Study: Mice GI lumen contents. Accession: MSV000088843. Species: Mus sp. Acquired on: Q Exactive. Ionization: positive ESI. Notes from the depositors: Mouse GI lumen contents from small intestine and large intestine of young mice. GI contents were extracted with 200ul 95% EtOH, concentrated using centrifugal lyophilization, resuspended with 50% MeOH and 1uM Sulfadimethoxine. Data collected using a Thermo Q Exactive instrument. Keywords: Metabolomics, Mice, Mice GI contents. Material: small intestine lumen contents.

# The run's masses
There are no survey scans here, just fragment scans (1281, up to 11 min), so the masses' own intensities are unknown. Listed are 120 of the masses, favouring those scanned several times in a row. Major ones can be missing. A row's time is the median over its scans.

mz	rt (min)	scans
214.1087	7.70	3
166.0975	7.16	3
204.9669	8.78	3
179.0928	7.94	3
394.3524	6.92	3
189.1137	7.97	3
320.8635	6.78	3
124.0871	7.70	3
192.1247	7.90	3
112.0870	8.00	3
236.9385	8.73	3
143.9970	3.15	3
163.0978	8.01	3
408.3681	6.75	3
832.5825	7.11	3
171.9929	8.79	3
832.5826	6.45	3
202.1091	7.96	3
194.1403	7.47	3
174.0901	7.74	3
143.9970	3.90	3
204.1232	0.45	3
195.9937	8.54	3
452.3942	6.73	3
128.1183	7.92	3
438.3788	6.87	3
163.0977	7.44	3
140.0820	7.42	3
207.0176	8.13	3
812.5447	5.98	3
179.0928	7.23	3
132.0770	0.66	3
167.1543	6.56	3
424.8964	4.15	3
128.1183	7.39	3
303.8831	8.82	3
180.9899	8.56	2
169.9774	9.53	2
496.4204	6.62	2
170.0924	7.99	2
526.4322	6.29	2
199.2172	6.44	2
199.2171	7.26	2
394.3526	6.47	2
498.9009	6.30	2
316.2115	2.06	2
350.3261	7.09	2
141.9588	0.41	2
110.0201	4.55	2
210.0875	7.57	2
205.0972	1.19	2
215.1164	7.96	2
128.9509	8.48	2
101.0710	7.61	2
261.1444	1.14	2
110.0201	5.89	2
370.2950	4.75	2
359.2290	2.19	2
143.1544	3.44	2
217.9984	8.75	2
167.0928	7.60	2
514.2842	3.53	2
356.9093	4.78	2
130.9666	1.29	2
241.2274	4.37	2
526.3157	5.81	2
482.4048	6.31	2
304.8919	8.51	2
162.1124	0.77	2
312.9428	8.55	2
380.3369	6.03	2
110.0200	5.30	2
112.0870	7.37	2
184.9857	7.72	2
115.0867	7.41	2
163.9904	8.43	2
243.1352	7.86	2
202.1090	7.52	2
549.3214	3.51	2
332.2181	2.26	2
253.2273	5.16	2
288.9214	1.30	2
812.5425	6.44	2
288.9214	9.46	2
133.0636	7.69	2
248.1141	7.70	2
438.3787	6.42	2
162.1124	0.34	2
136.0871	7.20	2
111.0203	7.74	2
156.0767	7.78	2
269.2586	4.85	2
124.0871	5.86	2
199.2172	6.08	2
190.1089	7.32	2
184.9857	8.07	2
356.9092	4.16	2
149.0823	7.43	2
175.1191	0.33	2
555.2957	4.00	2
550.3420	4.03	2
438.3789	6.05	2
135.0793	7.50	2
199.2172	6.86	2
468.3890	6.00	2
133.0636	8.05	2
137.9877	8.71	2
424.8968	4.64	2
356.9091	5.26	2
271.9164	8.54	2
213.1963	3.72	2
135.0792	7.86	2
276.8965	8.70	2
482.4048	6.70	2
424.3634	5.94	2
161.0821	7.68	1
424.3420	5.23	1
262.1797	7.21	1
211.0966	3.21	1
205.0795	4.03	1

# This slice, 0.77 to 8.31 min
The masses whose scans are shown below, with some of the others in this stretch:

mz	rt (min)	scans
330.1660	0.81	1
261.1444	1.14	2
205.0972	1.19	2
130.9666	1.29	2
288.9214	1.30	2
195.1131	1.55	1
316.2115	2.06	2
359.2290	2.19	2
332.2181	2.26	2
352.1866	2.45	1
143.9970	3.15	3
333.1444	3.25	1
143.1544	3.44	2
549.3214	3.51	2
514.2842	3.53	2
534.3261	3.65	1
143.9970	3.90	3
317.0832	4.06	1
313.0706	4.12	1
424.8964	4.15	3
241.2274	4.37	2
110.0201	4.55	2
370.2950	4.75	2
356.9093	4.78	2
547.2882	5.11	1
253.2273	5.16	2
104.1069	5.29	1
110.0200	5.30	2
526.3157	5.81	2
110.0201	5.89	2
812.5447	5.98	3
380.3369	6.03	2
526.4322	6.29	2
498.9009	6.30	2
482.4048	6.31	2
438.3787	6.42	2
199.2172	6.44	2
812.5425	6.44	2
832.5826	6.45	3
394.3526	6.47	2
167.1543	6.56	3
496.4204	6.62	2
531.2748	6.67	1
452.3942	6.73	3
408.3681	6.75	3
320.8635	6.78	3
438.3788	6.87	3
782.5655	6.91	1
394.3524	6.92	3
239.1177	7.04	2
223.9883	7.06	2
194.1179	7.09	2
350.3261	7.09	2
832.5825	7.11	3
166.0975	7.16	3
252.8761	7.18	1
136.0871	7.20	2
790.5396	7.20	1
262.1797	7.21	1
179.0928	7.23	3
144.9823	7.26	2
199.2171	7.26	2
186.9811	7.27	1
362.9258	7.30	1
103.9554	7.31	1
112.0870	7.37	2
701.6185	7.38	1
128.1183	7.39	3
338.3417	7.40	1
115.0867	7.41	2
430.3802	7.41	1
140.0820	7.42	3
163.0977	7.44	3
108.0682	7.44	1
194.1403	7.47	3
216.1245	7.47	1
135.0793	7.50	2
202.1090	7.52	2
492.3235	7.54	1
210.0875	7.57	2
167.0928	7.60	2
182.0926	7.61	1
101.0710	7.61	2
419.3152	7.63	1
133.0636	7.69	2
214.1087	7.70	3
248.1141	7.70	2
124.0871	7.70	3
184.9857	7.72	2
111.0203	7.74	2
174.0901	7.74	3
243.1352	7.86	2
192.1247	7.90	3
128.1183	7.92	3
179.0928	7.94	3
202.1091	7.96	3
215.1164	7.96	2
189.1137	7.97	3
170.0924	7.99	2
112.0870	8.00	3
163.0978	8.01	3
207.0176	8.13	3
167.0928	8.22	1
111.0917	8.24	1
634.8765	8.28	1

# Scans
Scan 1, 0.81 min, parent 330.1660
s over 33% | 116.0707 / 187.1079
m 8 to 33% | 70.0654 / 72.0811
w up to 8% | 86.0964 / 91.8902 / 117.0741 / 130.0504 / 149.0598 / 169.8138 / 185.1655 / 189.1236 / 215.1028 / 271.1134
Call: [M+H]+ of C14H23N3O6; a weak lead is Asp-Val-Pro, CC(C)C(NC(=O)C(N)CC(=O)O)C(=O)N1CCCC1C(=O)O or something close to it. Class: Carboxylic acids and derivatives.

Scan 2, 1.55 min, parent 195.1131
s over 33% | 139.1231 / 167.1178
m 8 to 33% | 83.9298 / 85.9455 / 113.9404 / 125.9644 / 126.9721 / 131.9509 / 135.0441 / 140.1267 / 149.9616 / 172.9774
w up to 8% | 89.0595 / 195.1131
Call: Precursor loses CO to 167.1178. [M+H]+ of C10H14N2O2; a weak lead is O=C1C2CCCN2C(=O)C2CCCN12 or something close to it.

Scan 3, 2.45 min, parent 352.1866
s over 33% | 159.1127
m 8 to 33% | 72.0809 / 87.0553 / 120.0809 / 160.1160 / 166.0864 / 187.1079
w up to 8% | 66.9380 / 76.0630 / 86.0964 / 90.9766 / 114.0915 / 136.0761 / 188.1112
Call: Peaks explained: 187.1079 C8H15N2O3+, 166.0864 C9H12NO2+, 159.1127 C7H15N2O2+, 72.0809 C4H10N+. [M+H]+ of C17H25N3O5; a weak lead is Val-Ser-Phe, CC(C)C(N)C(=O)NC(CO)C(=O)NC(Cc1ccccc1)C(=O)O or something close to it. Class: Polypeptides.

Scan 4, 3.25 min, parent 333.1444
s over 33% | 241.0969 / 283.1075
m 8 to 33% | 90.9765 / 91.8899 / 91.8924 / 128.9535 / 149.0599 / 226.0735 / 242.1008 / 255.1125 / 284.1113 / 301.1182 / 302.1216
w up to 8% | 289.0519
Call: Precursor loses CH4O to 301.1182. Ion C17H21N2O5+, likely [M+H]+ of C17H20N2O5; structure open. This scan alone may not settle the call.

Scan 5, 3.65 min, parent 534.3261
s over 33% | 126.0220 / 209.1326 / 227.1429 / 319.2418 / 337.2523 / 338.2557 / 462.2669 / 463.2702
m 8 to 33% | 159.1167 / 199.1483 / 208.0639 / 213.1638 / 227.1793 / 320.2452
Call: By mass alone: 159.1167 C12H15+.

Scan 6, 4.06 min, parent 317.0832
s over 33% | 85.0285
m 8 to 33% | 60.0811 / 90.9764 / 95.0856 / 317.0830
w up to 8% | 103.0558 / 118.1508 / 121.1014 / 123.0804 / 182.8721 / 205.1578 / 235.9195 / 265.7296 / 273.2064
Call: By mass alone: 123.0804 C8H11O+, 121.1014 C9H13+, 95.0856 C7H11+, 85.0285 C4H5O2+, 60.0811 C3H10N+. Possible markers: 85.0285 (the acylcarnitine marker).

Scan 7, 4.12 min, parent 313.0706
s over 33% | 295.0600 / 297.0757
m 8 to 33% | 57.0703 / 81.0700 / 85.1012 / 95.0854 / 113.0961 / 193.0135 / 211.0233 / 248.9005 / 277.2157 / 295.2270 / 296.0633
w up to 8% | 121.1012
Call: Precursor loses H2O to 295.0600. Ion C17H13O6+, likely [M+H]+ of C17H12O6; structure open.

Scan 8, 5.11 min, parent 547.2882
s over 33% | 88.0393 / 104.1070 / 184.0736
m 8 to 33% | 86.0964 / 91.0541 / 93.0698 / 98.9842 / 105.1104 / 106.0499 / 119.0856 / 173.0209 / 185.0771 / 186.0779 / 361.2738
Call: By mass alone: 106.0499 C3H8NO3+, 104.1070 C5H14NO+, 91.0541 C7H7+, 88.0393 C3H6NO2+, 86.0964 C5H12N+. Possible markers: 104.1070 (choline), 91.0541 (benzyl or tropylium).

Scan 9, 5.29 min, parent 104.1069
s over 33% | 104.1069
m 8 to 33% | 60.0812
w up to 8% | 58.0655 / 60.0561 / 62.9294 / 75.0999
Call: Precursor loses C2H6O to 58.0655. [M]+ of C5H14NO; a weak lead is Choline, C[N+](C)(C)CCO or something close to it. Class: Organonitrogen compounds.
Ranked candidates for C5H14NO [M]+: Choline, C[N+](C)(C)CCO (0.46) | not listed (0.54)

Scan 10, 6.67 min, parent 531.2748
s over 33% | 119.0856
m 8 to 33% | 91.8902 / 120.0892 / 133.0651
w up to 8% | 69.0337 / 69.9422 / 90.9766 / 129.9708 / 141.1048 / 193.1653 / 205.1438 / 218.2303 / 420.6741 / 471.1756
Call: By mass alone: 119.0856 C9H11+, 69.0337 C4H5O+.

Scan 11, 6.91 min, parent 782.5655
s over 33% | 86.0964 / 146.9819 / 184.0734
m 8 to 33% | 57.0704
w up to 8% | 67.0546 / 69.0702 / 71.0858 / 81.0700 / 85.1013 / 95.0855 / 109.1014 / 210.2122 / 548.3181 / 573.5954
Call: Fragments: 146.9819 C2H5NaO4P+, 86.0964 C5H12N+. Ion C42H82NNaO8P+, likely [M+Na]+ of C42H82NO8P; structure open. Class: Glycerophospholipids.

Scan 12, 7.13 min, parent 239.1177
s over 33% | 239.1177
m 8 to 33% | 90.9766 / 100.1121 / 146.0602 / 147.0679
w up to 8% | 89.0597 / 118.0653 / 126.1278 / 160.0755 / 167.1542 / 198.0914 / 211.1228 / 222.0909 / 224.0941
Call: Precursor loses NH3 to 222.0909, CO to 211.1228. Ion C15H15N2O+, likely [M+H]+ of C15H14N2O; structure open. This scan alone may not settle the call.
Ranked candidates for C15H14N2O [M+H]+: 1-methyl-3-(pyridin-4-ylmethyl)-3H-indol-2-one, CN1C(=O)C(Cc2ccncc2)c2ccccc21 (0.09) | 1-methyl-3-(pyridin-3-ylmethyl)-3H-indol-2-one, CN1C(=O)C(Cc2cccnc2)c2ccccc21 (0.03) | not listed (0.88)

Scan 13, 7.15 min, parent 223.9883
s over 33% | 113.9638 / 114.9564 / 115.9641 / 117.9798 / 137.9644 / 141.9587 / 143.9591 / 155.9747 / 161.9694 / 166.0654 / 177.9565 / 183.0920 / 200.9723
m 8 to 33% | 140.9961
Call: Reads as inorganic or metal-containing ion.

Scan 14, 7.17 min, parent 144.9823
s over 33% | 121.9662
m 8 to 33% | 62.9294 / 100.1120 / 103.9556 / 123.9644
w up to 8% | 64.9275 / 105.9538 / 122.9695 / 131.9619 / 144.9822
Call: Reads as inorganic or metal-containing ion.

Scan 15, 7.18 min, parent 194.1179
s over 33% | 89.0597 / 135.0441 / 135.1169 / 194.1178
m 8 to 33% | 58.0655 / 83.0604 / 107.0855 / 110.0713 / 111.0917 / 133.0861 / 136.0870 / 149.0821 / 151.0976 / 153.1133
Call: Precursor loses C3H9N to 135.0441. Tentative composition C11H16NO2+. This scan alone may not settle the call.
Ranked candidates: (3-carboxyphenyl)methyl-trimethylazanium, C[N+](C)(C)Cc1cccc(C(=O)O)c1 as [M]+ (0.21) | (4-carboxyphenyl)methyl-trimethylazanium, C[N+](C)(C)Cc1ccc(C(=O)O)cc1 as [M]+ (0.11) | 1,3-Benzodioxolylbutanamine, CCC(N)Cc1ccc2c(c1)OCO2 as [M+H]+ (0.05) | not listed (0.63)

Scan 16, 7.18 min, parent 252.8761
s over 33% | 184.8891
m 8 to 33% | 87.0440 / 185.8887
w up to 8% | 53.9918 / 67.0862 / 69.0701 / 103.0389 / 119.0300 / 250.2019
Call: Unassigned.

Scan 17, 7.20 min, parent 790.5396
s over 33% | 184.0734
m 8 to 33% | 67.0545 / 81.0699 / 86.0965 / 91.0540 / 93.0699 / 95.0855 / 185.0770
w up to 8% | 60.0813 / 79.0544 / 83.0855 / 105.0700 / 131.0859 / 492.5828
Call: Tentative composition C45H77NO8P+. This scan alone may not settle the call.

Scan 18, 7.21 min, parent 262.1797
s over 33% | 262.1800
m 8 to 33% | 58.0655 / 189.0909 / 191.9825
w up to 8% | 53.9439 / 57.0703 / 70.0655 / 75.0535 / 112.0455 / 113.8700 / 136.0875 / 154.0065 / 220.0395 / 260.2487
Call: Ion C16H24NO2+, likely [M+H]+ of C16H23NO2; structure open.
Ranked candidates: Axomadol, COc1cccc(C2(O)CC(O)CCC2CN(C)C)c1 as [M+H-H2O]+ (0.13) | CCCc1ccc(O)c2c1C1CCCN(C)C1CO2 as [M+H]+ (0.04) | not listed (0.83)

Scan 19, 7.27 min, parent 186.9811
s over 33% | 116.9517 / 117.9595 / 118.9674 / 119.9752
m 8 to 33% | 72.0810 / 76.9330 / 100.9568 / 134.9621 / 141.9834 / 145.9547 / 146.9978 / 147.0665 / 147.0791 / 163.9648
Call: Reads as inorganic or metal-containing ion.

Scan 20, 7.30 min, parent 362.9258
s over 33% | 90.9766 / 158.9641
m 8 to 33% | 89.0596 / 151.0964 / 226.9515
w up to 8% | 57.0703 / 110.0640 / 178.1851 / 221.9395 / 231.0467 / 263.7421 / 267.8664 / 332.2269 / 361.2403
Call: Reads as salt cluster ion.

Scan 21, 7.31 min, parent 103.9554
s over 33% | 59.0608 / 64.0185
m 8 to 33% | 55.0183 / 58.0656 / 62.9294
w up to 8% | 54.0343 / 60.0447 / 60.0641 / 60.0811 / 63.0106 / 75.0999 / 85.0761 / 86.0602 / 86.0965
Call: Unassigned.

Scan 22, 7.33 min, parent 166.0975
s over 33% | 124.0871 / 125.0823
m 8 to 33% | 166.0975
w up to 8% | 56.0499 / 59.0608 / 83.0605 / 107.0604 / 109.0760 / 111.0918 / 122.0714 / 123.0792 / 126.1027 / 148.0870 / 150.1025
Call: Precursor loses C2H2O to 124.0871. Ion C8H12N3O+, likely [M+H]+ of C8H11N3O; structure open.
Ranked candidates for C8H11N3O [M+H]+: N-(2,5-dimethylpyrimidin-4-yl)acetamide, CC(=O)Nc1nc(C)ncc1C (in silico) (0.09) | CC(=O)Nc1cnc(C)nc1C (in silico) (0.04) | CC(=O)Nc1nc(C)cnc1C (in silico) (0.04) | not listed (0.83)

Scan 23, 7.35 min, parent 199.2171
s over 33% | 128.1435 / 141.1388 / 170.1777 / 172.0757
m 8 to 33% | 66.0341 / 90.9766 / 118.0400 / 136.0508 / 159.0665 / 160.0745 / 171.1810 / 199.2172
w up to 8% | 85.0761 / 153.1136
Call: By mass alone: 141.1388 C8H17N2+, 128.1435 C8H18N+, 85.0761 C4H9N2+. Ranked ion formulas (unconfirmed): C12H27N2+ 0.33.

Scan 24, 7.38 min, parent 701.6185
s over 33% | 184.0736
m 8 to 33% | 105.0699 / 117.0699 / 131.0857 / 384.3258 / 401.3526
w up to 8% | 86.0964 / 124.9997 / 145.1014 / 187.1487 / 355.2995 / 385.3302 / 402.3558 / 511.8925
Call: By mass alone: 145.1014 C11H13+, 131.0857 C10H11+, 117.0699 C9H9+, 105.0699 C8H9+, 86.0964 C5H12N+.

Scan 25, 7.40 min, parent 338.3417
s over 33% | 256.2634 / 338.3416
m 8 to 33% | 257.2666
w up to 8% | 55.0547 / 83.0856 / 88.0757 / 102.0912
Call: Fragment formulas: 256.2634 C16H34NO+, 88.0757 C4H10NO+, 83.0856 C6H11+. [M+H]+ of C22H43NO; probably N-cyclohexylhexadecanamide, CCCCCCCCCCCCCCCC(=O)NC1CCCCC1 or a near isomer. Class: Fatty Acyls.

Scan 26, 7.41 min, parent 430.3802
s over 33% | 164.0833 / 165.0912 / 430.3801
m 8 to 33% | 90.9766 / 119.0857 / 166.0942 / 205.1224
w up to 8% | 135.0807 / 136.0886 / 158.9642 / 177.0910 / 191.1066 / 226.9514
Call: By mass alone: 165.0912 C10H13O2+, 119.0857 C9H11+.

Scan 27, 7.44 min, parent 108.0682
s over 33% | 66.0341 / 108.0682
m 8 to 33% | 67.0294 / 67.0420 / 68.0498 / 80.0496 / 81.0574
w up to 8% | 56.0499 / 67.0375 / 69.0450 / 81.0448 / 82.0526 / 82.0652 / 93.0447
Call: Precursor loses HCN to 81.0574. By mass alone: 93.0447 C5H5N2+, 80.0496 C5H6N+, 68.0498 C4H6N+, 67.0294 C3H3N2+, 66.0341 C4H4N+.

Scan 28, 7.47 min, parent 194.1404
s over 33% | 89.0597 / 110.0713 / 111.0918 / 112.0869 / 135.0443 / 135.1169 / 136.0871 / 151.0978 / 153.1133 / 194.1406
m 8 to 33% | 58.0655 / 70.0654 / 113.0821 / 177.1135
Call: Precursor loses NH3 to 177.1135. Ion formula C9H16N5+; adduct and structure open. Another ion of the same compound would help confirm this.

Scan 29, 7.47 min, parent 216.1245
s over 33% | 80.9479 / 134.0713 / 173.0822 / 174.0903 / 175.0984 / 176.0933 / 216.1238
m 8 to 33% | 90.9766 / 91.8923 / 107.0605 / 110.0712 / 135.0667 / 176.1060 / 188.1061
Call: Tentative composition C11H14N5+. This spectrum alone may not be enough to confirm it.

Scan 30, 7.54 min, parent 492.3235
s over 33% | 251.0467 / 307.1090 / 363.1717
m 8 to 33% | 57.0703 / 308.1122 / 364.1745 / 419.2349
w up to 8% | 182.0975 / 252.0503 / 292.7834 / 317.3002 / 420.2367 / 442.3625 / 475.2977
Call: Tentatively bis(2,4-ditert-butylphenyl) hydrogen phosphate, CC(C)(C)c1ccc(OP(=O)(O)Oc2ccc(C(C)(C)C)cc2C(C)(C)C)c(C(C)(C)C)c1 (C28H43O4P, [M+NH4]+). Class: Organic phosphoric acids and derivatives.
Ranked candidates for C28H43O4P [M+NH4]+: bis(2,4-ditert-butylphenyl) hydrogen phosphate, CC(C)(C)c1ccc(OP(=O)(O)Oc2ccc(C(C)(C)C)cc2C(C)(C)C)c(C(C)(C)C)c1 (0.64) | bis(2,6-ditert-butylphenyl) hydrogen phosphate, CC(C)(C)c1cccc(C(C)(C)C)c1OP(=O)(O)Oc1c(C(C)(C)C)cccc1C(C)(C)C (0.04) | bis(3,5-ditert-butylphenyl) hydrogen phosphate, CC(C)(C)c1cc(OP(=O)(O)Oc2cc(C(C)(C)C)cc(C(C)(C)C)c2)cc(C(C)(C)C)c1 (0.03) | not listed (0.29)

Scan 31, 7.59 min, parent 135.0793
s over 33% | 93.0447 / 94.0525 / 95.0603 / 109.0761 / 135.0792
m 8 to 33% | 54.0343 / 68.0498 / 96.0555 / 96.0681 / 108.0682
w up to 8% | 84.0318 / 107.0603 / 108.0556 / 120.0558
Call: Precursor loses HCN to 108.0682. By mass alone: 107.0603 C6H7N2+, 96.0555 C4H6N3+, 95.0603 C5H7N2+, 93.0447 C5H5N2+, 68.0498 C4H6N+.

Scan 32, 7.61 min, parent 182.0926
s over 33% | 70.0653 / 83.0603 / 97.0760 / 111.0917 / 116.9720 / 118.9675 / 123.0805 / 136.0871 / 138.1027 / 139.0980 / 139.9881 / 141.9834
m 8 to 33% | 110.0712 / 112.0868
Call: Precursor loses CO2 to 138.1027, CH2O2 to 136.0871. Tentative composition C8H12N3O2+. This spectrum alone may not be enough to confirm it.
Ranked candidates for C8H11N3O2 [M+H]+: CC1NC(C(=O)O)Cc2[nH]cnc21 (0.24) | CC1(C(=O)O)Cc2nc[nH]c2CN1 (0.04) | not listed (0.72)

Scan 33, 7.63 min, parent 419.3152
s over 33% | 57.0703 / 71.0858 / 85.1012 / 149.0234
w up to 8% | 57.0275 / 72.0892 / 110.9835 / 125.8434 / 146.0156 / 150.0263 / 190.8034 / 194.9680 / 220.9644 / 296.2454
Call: By mass alone: 85.1012 C6H13+, 71.0858 C5H11+, 57.0703 C4H9+. Ranked ion formulas (unconfirmed): C26H43O4+ 0.86. If right, neutral C26H42O4, [M+H]+.

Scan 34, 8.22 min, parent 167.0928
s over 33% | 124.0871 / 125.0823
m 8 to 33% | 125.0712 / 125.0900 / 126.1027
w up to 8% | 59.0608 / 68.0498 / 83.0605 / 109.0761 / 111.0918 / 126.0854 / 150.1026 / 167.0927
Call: Precursor loses C2H2O to 125.0823, HNCO to 124.0871. Ion C7H11N4O+, likely [M+H]+ of C7H10N4O; structure open.
Ranked candidates for C7H10N4O [M+H]+: N-(2-amino-6-methylpyrimidin-4-yl)acetamide, CC(=O)Nc1cc(C)nc(N)n1 (0.06) | CC(=O)Nc1nnc(C)c(C)n1 (in silico) (0.05) | not listed (0.89)

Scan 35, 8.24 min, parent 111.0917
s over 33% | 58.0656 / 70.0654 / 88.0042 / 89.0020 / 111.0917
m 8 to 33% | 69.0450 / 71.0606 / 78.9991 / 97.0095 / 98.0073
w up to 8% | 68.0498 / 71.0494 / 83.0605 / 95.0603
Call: Precursor loses C3H6 to 69.0450. Ion formula C6H11N2+; adduct and structure open.

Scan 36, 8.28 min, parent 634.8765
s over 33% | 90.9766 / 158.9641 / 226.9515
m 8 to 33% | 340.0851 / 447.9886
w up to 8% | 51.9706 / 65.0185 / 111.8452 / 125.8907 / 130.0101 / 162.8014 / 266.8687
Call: Reads as salt cluster ion.

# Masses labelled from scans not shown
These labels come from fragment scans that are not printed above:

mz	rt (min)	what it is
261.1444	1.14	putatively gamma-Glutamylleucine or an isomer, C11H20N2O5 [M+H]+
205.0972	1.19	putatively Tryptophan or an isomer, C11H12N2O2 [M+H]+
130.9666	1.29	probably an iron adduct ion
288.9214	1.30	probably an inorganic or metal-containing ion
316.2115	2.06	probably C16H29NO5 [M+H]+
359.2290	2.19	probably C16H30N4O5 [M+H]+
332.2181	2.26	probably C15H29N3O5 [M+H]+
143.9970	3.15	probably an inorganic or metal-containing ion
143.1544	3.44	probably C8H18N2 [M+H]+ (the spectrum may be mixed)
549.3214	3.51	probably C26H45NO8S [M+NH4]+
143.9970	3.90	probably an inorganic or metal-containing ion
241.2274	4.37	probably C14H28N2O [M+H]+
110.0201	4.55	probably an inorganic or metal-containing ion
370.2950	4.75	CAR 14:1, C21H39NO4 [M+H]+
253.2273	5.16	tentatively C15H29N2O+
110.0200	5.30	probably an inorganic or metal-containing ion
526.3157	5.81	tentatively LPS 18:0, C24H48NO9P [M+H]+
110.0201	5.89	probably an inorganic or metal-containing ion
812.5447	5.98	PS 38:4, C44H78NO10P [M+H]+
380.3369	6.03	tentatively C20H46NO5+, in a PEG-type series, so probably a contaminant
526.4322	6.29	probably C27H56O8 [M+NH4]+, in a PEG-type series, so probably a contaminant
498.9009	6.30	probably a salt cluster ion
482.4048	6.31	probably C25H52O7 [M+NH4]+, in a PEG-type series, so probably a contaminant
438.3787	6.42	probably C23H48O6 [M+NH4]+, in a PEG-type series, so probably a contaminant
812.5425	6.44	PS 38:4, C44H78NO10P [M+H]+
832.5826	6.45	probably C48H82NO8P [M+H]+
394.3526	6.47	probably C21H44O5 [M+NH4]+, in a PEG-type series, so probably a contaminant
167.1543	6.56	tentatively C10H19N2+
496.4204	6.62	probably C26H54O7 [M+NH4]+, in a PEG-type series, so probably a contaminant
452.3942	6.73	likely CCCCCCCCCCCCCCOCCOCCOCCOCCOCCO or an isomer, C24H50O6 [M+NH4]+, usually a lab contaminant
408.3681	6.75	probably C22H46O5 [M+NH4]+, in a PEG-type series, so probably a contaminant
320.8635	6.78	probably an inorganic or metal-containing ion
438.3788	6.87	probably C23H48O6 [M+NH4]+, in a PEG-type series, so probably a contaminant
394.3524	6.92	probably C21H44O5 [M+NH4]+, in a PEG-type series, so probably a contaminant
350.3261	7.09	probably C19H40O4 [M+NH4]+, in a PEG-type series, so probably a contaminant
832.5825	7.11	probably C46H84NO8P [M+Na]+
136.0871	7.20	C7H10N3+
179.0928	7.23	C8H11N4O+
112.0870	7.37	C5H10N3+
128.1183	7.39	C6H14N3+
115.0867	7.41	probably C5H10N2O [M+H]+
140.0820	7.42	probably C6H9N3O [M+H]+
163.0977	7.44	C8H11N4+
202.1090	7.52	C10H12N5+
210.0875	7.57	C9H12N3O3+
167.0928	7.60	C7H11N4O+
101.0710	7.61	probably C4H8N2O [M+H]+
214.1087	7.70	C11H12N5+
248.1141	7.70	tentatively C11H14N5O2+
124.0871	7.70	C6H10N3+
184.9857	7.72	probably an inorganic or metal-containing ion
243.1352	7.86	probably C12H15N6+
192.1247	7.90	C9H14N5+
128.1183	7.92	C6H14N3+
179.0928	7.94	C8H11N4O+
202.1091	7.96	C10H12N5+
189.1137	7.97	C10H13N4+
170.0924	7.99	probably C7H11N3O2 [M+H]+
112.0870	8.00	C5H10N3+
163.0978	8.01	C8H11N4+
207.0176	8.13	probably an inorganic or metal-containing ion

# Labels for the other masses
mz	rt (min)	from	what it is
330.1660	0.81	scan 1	tentatively Asp-Val-Pro or an isomer, C14H23N3O6 [M+H]+
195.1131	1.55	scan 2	tentatively O=C1C2CCCN2C(=O)C2CCCN12 or an isomer, C10H14N2O2 [M+H]+
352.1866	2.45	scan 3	tentatively Val-Ser-Phe or an isomer, C17H25N3O5 [M+H]+
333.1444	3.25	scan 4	probably C17H20N2O5 [M+H]+
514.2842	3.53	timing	probably [M+H-H2O]+ of the molecule that gives 549.3214 (C26H45NO8S)
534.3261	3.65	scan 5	no label
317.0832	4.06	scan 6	no label
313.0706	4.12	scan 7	probably C17H12O6 [M+H]+
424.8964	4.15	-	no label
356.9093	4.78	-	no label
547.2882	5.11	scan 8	no label
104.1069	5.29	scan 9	tentatively Choline or an isomer, C5H14NO [M]+
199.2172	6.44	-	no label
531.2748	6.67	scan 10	no label
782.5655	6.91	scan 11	probably C42H82NO8P [M+Na]+
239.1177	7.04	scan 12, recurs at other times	probably C15H14N2O [M+H]+ (perhaps background, or a peak's tail)
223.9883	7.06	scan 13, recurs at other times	probably an inorganic or metal-containing ion (perhaps background, or a peak's tail)
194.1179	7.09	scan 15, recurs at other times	tentatively C11H16NO2+ (perhaps background, or a peak's tail)
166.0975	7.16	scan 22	probably C8H11N3O [M+H]+
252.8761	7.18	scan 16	no label
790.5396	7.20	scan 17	tentatively C45H77NO8P+
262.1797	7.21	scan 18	probably C16H23NO2 [M+H]+
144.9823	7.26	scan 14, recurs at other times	probably an inorganic or metal-containing ion (perhaps background, or a peak's tail)
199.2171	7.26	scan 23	no label
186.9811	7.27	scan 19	probably an inorganic or metal-containing ion
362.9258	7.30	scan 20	probably a salt cluster ion
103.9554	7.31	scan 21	no label
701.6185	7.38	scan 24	no label
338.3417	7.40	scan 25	likely N-cyclohexylhexadecanamide or an isomer, C22H43NO [M+H]+, usually a lab contaminant
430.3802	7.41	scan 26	no label
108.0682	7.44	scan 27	no label
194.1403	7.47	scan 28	probably C9H16N5+
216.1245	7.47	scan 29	tentatively C11H14N5+
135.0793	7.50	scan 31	no label
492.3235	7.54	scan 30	tentatively bis(2,4-ditert-butylphenyl) hydrogen phosphate, C28H43O4P [M+NH4]+, usually a lab contaminant
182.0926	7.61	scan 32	tentatively C8H12N3O2+
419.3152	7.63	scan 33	no label
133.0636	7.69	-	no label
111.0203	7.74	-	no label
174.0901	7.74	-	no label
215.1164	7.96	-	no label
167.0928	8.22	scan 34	probably C7H10N4O [M+H]+
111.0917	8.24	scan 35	probably C6H11N2+
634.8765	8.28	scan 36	probably a salt cluster ion

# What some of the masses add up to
- At 3.51 min, 2 masses probably come from one molecule, C26H45NO8S: 549.3214 [M+NH4]+ and 514.2842 [M+H-H2O]+.